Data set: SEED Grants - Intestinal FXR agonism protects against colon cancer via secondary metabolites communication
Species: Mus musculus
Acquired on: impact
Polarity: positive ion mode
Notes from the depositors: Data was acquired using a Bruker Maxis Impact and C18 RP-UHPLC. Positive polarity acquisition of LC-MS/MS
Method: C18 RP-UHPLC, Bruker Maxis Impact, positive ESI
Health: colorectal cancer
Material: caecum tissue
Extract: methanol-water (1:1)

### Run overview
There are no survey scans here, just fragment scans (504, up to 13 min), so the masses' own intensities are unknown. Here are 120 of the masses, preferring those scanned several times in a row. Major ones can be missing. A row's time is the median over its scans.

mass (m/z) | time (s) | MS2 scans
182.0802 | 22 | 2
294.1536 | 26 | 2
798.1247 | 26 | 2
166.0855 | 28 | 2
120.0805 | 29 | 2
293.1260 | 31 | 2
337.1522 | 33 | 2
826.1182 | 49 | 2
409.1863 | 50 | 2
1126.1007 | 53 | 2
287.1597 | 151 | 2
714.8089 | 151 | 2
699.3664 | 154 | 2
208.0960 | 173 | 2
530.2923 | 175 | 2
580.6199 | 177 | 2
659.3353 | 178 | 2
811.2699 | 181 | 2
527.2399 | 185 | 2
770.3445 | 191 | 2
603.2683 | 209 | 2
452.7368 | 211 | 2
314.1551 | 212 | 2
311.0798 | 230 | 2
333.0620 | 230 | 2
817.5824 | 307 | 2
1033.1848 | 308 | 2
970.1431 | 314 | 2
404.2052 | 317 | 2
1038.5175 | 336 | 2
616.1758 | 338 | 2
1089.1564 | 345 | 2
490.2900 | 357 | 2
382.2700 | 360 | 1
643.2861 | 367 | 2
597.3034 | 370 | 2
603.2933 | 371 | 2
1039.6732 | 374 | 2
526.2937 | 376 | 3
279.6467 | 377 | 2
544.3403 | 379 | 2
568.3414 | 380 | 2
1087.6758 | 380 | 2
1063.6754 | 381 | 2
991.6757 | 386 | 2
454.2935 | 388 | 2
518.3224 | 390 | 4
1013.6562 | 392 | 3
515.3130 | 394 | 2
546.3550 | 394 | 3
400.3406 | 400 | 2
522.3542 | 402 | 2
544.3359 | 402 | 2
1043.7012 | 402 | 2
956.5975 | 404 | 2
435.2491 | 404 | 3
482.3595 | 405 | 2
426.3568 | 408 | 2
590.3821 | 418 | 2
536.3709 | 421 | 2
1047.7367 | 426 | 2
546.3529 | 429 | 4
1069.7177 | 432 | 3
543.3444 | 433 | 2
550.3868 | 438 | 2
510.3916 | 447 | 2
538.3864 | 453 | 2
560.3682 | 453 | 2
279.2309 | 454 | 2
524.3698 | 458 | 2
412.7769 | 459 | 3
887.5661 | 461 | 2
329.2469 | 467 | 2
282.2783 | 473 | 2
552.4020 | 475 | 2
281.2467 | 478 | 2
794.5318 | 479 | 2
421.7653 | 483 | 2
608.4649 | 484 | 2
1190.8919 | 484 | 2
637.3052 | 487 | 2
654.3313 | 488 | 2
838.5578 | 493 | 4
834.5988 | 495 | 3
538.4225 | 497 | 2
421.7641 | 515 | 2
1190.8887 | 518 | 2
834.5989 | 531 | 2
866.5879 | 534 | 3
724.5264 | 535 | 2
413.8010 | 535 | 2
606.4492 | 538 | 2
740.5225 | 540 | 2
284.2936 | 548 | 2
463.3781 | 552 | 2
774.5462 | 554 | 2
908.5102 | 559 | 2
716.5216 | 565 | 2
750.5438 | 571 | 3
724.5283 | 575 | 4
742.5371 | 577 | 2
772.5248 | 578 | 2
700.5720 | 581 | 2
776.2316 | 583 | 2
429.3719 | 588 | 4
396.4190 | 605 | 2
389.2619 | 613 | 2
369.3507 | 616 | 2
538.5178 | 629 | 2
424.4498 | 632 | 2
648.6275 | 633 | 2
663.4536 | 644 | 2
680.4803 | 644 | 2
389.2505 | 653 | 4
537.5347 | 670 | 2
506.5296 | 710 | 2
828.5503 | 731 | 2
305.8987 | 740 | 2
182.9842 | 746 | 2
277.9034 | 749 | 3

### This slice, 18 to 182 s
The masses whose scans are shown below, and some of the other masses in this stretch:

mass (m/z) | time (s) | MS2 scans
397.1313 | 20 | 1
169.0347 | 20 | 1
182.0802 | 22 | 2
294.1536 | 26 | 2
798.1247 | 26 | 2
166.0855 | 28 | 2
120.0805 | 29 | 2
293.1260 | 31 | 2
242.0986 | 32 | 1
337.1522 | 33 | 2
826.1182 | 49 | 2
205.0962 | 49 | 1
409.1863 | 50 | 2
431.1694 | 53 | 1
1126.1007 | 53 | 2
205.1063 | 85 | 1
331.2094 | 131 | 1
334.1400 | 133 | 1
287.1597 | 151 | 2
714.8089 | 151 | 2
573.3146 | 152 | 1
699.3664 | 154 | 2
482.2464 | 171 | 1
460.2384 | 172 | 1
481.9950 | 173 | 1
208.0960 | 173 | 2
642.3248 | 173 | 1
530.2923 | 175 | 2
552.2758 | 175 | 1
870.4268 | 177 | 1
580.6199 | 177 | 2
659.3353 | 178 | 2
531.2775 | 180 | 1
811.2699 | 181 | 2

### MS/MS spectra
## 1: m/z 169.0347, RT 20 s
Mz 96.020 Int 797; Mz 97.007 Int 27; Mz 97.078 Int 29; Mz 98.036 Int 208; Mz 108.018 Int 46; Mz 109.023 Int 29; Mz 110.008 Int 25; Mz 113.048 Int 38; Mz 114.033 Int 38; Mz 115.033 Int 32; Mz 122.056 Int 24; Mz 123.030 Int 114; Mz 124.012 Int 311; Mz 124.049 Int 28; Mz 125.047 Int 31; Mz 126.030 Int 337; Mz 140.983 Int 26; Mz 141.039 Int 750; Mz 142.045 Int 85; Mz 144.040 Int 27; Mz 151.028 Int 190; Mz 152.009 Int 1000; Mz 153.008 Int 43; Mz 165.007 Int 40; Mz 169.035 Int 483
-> C5H4N4O3, [M+H]+: Uric acid or an isomer (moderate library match). O=c1[nH]c(=O)c2[nH]c(=O)[nH]c2[nH]1.
Fragment ions: 96.020 = C3H2N3O+ (loss of C2H3NO2); 98.036 = C3H4N3O+ (loss of C2HNO2); 126.030 = C4H4N3O2+ (loss of HNCO); 141.039 = C4H5N4O2+ (loss of CO); 169.035 = C5H5N4O3+ precursor

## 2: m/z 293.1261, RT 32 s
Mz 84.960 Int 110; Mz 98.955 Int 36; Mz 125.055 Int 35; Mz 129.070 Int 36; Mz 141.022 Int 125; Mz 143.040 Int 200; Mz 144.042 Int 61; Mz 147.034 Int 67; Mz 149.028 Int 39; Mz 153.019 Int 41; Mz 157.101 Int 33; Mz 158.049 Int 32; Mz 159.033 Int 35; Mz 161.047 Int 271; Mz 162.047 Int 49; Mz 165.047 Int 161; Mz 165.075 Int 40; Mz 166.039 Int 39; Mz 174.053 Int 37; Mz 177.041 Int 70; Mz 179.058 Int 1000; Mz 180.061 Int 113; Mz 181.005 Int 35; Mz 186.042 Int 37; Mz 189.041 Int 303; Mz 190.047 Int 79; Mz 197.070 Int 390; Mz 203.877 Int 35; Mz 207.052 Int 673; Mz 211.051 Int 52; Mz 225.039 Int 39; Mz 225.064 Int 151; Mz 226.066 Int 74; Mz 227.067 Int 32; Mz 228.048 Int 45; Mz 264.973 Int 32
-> Reads as metal adduct ion.

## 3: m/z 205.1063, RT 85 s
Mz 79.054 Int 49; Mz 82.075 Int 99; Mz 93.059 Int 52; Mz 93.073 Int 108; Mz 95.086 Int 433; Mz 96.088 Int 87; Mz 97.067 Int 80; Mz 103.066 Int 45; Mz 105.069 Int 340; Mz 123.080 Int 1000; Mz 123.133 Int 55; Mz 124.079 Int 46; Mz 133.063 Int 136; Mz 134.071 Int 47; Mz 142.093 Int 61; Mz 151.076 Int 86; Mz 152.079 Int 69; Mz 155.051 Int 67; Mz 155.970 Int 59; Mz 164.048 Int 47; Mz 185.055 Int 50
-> C9H17O5+; most likely C9H16O5 as [M+H]+. No structure assigned.
Fragment ions: 79.054 = C6H7+; 95.086 = C7H11+ (loss of C2H6O5); 105.069 = C8H9+; 123.080 = C8H11O+; 151.076 = C9H11O2+ (loss of 3 H2O)

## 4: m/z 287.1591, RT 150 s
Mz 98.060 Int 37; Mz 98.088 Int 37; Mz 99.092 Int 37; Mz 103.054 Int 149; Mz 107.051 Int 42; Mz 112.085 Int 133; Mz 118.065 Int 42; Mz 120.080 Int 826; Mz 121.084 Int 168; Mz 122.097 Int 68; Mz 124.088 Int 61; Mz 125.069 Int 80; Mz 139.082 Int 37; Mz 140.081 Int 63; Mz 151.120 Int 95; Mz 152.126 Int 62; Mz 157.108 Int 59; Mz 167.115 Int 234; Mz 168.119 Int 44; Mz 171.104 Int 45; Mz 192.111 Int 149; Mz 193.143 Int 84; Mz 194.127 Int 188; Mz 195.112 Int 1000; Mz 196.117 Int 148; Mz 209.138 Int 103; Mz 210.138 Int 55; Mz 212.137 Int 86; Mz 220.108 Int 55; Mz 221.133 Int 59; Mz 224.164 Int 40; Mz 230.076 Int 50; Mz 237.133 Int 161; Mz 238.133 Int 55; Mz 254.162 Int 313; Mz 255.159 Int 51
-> By mass alone: 122.097 C8H12N+, 120.080 C8H10N+, 103.054 C8H7+. Commonly read as 120.080 (phenylalanine immonium), though other structures fit. Tentative formulas, best first: C13H23N2O5+, score 0.19.

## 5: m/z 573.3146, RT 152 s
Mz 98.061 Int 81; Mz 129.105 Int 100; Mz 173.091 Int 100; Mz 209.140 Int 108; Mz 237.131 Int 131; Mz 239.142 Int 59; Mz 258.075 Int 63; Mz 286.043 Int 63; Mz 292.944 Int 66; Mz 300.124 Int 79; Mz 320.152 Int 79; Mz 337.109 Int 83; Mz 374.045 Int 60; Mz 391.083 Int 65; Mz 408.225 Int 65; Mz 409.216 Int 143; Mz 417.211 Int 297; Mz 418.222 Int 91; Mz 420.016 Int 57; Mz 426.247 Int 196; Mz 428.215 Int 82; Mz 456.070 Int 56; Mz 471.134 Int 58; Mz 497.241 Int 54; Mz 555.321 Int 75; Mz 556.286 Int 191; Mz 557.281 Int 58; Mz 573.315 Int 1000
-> [M+H]+ of C27H40N8O6; a weak lead is NC(N)=NCCCC(N)C(=O)N1CCCC1C(=O)N1CCCC1C(=O)NCC(=O)NC(Cc1ccccc1)C(=O)O or something close to it. This scan alone may not settle the call.
Fragment ions: 98.061 = C5H8NO+; 239.142 = C17H19O+; 337.109 = C20H17O5+; 409.216 = C18H29N6O5+ (loss of C9H12N2O); 417.211 = C21H29N4O5+ (loss of C6H12N4O); 428.215 = C23H30N3O5+ (loss of C4H11N5O); 556.286 = C27H38N7O6+ (loss of NH3); 557.281 = C26H37N8O6+ (loss of CH4); 573.315 = C27H41N8O6+ precursor

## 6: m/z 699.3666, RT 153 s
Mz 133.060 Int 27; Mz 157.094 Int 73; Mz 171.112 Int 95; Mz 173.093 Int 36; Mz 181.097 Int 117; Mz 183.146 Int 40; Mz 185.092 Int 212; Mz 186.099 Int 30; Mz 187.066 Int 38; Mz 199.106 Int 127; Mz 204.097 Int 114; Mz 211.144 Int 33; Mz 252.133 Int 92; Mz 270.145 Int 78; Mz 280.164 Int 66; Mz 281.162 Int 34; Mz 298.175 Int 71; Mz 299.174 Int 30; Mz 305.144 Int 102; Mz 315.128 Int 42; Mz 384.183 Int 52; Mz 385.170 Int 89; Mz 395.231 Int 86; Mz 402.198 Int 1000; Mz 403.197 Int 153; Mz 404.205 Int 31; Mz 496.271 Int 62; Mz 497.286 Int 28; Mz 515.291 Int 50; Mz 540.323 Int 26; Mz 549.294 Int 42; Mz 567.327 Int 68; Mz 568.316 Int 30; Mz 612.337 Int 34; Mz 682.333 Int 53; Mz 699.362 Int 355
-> C30H51N8O11+; most likely C30H50N8O11 as [M+H]+. No structure assigned. Class: Polypeptides.
Fragment ions: 171.112 = C8H15N2O2+; 181.097 = C9H13N2O2+; 185.092 = C8H13N2O3+; 252.133 = C12H18N3O3+; 280.164 = C14H22N3O3+; 395.231 = C24H31N2O3+; 699.362 = C30H51N8O11+ precursor

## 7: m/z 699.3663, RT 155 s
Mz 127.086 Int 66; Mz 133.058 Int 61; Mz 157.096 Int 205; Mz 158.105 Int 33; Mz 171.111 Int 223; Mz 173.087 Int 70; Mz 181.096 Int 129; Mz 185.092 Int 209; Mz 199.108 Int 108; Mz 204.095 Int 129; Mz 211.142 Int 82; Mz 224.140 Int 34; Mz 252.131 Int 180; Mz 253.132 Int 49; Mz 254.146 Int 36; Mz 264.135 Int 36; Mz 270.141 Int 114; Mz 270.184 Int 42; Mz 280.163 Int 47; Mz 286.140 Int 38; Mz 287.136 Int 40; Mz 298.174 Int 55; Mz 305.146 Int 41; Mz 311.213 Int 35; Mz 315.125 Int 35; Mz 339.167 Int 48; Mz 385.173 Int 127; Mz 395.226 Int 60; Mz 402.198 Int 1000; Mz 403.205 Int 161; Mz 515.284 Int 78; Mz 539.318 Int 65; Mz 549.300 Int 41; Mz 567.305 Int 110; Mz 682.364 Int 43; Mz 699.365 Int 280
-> C30H51N8O11+; most likely C30H50N8O11 as [M+H]+. No structure assigned.
Fragment ions: 127.086 = C6H11N2O+; 157.096 = C7H13N2O2+; 181.096 = C9H13N2O2+; 185.092 = C8H13N2O3+; 199.108 = C9H15N2O3+; 270.184 = C18H24NO+; 298.174 = C14H24N3O4+; 699.365 = C30H51N8O11+ precursor

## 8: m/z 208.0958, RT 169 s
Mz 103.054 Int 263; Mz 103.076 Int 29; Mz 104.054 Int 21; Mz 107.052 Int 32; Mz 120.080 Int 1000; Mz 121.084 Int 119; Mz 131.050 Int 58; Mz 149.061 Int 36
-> N-acetylphenylalanine, C11H13NO3, [M+H]+, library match (level 2). SMILES CC(=O)NC(Cc1ccccc1)C(=O)O.
Fragment ions: 103.054 = C8H7+ (loss of C3H7NO3); 120.080 = C8H10N+ phenylalanine immonium; 131.050 = C9H7O+ (loss of C2H7NO2); 149.061 = C9H9O2+ (loss of C2H5NO)

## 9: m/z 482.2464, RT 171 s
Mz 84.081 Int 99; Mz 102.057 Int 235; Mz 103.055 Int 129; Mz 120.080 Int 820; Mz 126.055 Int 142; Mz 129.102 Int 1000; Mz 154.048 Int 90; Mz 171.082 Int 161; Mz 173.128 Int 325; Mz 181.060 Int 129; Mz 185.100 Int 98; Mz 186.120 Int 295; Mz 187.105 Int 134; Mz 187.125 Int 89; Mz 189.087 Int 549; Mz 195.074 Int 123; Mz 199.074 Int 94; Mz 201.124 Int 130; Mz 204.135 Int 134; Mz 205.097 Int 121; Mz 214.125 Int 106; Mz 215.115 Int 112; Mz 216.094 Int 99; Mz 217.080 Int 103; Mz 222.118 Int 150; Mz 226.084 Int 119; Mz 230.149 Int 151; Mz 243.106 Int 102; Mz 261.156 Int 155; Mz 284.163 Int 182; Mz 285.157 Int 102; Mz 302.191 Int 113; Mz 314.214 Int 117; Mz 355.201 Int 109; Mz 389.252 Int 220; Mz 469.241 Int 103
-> By mass alone: 126.055 C6H8NO2+, 120.080 C8H10N+, 103.055 C8H7+, 84.081 C5H10N+. Commonly read as 120.080 (phenylalanine immonium), though other structures fit.

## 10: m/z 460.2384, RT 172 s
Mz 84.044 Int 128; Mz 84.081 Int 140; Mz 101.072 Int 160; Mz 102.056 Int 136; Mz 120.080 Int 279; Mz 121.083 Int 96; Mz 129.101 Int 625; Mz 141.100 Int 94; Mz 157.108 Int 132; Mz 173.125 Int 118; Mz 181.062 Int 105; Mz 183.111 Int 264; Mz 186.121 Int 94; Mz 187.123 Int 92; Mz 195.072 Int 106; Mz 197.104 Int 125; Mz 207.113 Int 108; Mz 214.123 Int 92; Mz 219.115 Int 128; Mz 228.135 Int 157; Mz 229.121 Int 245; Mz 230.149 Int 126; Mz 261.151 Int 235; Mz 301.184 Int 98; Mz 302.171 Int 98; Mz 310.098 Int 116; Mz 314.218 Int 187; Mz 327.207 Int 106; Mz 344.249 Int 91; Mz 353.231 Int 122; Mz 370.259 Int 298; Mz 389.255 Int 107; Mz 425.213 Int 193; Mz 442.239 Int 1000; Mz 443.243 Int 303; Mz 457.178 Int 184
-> By mass alone: 84.081 C5H10N+, 84.044 C4H6NO+.

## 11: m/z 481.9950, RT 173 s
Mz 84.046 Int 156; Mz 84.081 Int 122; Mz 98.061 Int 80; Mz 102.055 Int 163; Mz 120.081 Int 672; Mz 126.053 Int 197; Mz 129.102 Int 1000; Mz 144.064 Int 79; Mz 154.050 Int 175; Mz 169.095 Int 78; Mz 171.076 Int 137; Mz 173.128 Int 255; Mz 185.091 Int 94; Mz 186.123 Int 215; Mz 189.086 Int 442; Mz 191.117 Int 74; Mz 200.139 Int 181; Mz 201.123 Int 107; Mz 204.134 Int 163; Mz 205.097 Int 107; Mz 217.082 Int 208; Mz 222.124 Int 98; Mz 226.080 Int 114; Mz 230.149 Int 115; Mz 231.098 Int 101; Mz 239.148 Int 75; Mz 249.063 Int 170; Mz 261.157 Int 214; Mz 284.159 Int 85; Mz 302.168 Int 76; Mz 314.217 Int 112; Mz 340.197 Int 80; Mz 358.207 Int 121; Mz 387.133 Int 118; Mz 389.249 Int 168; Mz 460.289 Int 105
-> By mass alone: 171.076 C7H11N2O3+, 120.081 C8H10N+, 102.055 C4H8NO2+, 98.061 C5H8NO+, 84.081 C5H10N+. Commonly read as 120.081 (phenylalanine immonium), though other structures fit.

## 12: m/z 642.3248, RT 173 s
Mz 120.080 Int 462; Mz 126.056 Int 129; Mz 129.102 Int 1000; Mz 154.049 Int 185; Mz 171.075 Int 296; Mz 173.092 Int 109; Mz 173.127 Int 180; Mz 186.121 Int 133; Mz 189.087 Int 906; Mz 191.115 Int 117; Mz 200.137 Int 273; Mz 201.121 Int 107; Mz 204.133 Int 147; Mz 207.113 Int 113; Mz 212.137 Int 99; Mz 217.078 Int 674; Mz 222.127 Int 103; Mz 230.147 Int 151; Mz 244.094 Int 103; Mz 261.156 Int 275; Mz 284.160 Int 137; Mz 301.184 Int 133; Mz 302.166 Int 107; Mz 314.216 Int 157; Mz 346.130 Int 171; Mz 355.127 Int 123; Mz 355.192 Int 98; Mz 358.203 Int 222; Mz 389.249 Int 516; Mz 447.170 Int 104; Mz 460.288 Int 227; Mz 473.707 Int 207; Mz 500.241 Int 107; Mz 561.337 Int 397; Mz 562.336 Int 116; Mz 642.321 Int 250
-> By mass alone: 126.056 C6H8NO2+, 120.080 C8H10N+. Commonly read as 120.080 (phenylalanine immonium), though other structures fit.

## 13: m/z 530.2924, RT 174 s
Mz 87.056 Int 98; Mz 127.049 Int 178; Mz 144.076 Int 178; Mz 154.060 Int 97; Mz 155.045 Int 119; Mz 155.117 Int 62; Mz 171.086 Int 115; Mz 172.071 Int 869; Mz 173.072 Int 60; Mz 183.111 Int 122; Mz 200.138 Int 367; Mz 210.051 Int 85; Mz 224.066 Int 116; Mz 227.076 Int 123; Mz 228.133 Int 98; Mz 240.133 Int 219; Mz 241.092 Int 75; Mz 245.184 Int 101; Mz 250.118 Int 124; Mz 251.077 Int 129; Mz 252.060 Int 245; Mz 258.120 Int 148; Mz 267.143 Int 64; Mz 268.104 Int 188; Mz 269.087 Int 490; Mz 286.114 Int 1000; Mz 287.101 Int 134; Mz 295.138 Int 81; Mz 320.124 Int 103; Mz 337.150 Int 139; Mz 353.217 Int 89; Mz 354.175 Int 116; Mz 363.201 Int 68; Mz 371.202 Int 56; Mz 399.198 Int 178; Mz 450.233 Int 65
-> C22H40N7O8+; most likely C22H39N7O8 as [M+H]+. No structure assigned. Class: Polypeptides.
Fragment ions: 127.049 = C5H7N2O2+; 144.076 = C5H10N3O2+; 154.060 = C6H8N3O2+; 155.045 = C6H7N2O3+; 155.117 = C8H15N2O+; 171.086 = C6H11N4O2+; 172.071 = C6H10N3O3+; 200.138 = C9H18N3O2+; 228.133 = C10H18N3O3+; 240.133 = C11H18N3O3+; 250.118 = C12H16N3O3+; 258.120 = C9H16N5O4+; 269.087 = C10H13N4O5+; 286.114 = C10H16N5O5+; 287.101 = C15H15N2O4+; 320.124 = C17H20O6+•; 337.150 = C15H21N4O5+ (loss of C7H19N3O3); 371.202 = C15H27N6O5+ (loss of C7H13NO3); 450.233 = C21H32N5O6+

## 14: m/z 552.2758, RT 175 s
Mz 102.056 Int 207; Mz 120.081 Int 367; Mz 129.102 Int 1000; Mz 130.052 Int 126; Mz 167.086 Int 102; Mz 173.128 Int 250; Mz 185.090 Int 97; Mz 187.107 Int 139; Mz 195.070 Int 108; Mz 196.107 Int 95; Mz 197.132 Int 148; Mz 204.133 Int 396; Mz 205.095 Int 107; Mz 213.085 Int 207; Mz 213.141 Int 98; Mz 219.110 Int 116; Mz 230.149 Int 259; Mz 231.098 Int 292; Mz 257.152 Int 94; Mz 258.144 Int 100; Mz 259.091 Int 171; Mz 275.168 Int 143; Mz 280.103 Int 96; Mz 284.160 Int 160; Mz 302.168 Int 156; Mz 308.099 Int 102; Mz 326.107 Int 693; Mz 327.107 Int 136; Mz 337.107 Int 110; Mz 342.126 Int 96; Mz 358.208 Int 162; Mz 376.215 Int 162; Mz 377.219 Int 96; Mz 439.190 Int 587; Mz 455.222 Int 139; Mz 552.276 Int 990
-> Comes out with scan 13, and the two masses fit one molecule, C22H39N7O8, as [M+H]+ there and [M+Na]+ here. That would make the ion C22H39N7NaO8+.
Fragment ions: 102.056 = C4H8NO2+; 120.081 = C8H10N+; 129.102 = C6H13N2O+; 130.052 = C8H6N2+•; 167.086 = C13H11+; 173.128 = C8H17N2O2+; 187.107 = C8H15N2O3+; 196.107 = C9H14N3O2+; 197.132 = C15H17+; 204.133 = C8H18N3O3+; 205.095 = C9H14N2NaO2+; 219.110 = C10H16N2NaO2+; 230.149 = C10H20N3O3+; 275.168 = C9H24N4NaO4+; 308.099 = C12H14N5O5+; 337.107 = C7H18N6NaO8+; 342.126 = C12H21N3NaO7+; 377.219 = C19H29N4O4+ (loss of C3H10N3NaO4); 552.276 = C22H39N7NaO8+ precursor

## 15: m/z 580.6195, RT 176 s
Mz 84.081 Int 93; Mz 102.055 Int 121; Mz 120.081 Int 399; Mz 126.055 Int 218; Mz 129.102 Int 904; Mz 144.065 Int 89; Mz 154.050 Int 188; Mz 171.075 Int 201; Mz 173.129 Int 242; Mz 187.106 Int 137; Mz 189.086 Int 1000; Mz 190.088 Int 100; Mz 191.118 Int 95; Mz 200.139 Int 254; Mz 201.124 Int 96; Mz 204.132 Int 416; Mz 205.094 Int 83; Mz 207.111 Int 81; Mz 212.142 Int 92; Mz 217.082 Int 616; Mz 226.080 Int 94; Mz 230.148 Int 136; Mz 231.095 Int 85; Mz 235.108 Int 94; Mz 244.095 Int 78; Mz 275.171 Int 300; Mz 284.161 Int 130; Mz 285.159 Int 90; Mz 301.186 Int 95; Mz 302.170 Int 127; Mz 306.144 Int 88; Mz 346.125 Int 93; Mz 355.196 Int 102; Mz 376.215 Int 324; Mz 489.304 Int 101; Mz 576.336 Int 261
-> By mass alone: 144.065 C6H10NO3+, 126.055 C6H8NO2+, 120.081 C8H10N+, 102.055 C4H8NO2+, 84.081 C5H10N+. Commonly read as 120.081 (phenylalanine immonium), though other structures fit.

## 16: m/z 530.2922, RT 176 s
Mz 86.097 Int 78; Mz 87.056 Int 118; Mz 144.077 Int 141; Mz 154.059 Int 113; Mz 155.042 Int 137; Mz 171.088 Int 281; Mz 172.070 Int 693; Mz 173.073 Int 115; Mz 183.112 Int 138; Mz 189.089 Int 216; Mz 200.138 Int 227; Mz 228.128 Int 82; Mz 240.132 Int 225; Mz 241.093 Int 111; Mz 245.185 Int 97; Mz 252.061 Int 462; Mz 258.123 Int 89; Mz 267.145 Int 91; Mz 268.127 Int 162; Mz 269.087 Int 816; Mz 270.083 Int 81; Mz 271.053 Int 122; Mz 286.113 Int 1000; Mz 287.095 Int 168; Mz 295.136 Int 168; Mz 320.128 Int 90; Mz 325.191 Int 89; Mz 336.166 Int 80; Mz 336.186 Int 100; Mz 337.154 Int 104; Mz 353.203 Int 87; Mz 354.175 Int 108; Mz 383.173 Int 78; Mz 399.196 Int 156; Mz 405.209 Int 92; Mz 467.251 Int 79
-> C22H40N7O8+; most likely C22H39N7O8 as [M+H]+. No structure assigned. This scan alone may not settle the call.
Fragment ions: 86.097 = C5H12N+; 87.056 = C3H7N2O+; 144.077 = C5H10N3O2+; 171.088 = C6H11N4O2+; 183.112 = C9H15N2O2+; 189.089 = C8H9N6+; 200.138 = C9H18N3O2+; 245.185 = C12H25N2O3+; 258.123 = C14H16N3O2+; 269.087 = C10H13N4O5+; 270.083 = C9H12N5O5+; 286.113 = C10H16N5O5+; 320.128 = C9H18N7O6+; 336.186 = C12H26N5O6+ (loss of C10H14N2O2); 353.203 = C13H29N4O7+ (loss of C9H11N3O); 354.175 = C15H24N5O5+ (loss of C7H16N2O3); 383.173 = C20H23N4O4+; 399.196 = C16H27N6O6+ (loss of C6H13NO2); 405.209 = C15H29N6O7+ (loss of C7H11NO)

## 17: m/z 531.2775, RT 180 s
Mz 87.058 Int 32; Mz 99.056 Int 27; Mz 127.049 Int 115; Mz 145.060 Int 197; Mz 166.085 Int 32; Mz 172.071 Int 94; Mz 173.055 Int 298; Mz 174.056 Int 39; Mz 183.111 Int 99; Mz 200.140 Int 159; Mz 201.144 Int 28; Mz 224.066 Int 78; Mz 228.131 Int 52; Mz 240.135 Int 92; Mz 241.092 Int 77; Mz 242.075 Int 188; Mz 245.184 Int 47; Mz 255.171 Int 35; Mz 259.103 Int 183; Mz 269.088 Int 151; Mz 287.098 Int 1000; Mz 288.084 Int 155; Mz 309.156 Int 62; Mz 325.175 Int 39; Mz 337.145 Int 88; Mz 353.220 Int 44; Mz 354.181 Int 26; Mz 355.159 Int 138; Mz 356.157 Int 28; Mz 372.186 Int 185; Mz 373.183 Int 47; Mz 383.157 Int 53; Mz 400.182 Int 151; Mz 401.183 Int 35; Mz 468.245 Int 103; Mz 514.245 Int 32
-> C22H39N6O9+; most likely C22H38N6O9 as [M+H]+. No structure assigned. This scan alone may not settle the call.
Fragment ions: 127.049 = C5H7N2O2+; 145.060 = C5H9N2O3+; 172.071 = C6H10N3O3+; 173.055 = C6H9N2O4+; 183.111 = C9H15N2O2+; 200.140 = C9H18N3O2+; 224.066 = C9H10N3O4+; 228.131 = C5H18N5O5+; 269.088 = C10H13N4O5+; 287.098 = C10H15N4O6+; 372.186 = C15H26N5O6+ (loss of C7H13NO3); 400.182 = C16H26N5O7+ (loss of C6H13NO2); 468.245 = C21H34N5O7+ (loss of CH5NO2)

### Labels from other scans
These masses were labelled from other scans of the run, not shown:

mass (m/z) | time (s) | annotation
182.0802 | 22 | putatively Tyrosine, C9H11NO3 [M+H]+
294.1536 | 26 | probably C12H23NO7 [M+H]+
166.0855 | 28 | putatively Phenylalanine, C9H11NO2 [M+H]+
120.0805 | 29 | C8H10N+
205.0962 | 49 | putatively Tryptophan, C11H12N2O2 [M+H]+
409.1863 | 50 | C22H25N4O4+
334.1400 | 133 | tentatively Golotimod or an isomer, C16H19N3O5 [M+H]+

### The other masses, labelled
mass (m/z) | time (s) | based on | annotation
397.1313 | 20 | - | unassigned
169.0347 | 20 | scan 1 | tentatively Uric acid or an isomer, C5H4N4O3 [M+H]+
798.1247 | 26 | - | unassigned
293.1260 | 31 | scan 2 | probably a metal adduct ion
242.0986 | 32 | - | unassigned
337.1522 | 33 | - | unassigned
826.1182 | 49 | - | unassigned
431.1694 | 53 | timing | probably [2M+Na]+ of the molecule that gives 205.0962 (putatively Tryptophan)
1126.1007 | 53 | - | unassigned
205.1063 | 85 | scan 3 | probably C9H16O5 [M+H]+
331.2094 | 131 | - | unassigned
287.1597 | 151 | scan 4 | unassigned
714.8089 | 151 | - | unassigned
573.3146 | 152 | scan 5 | tentatively NC(N)=NCCCC(N)C(=O)N1CCCC1C(=O)N1CCCC1C(=O)NCC(=O)NC(Cc1ccccc1)C(=O)O or an isomer, C27H40N8O6 [M+H]+
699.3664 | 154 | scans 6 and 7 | probably C30H50N8O11 [M+H]+
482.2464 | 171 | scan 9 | unassigned
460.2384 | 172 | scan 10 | unassigned
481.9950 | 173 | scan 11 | unassigned
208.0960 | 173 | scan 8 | putatively N-acetylphenylalanine, C11H13NO3 [M+H]+
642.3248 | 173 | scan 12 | unassigned
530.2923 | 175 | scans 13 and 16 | probably C22H39N7O8 [M+H]+
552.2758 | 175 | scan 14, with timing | probably [M+Na]+ of the molecule that gives 530.2923 (C22H39N7O8)
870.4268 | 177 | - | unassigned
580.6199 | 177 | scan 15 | unassigned
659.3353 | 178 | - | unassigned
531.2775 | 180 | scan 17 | probably C22H38N6O9 [M+H]+
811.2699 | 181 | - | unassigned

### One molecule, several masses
- At 49 s, 2 masses probably come from one molecule, putatively Tryptophan (C11H12N2O2): 205.0962 [M+H]+ and 431.1694 [2M+Na]+.
- At 175 s, 2 masses probably come from one molecule, C22H39N7O8: 530.2923 [M+H]+ and 552.2758 [M+Na]+.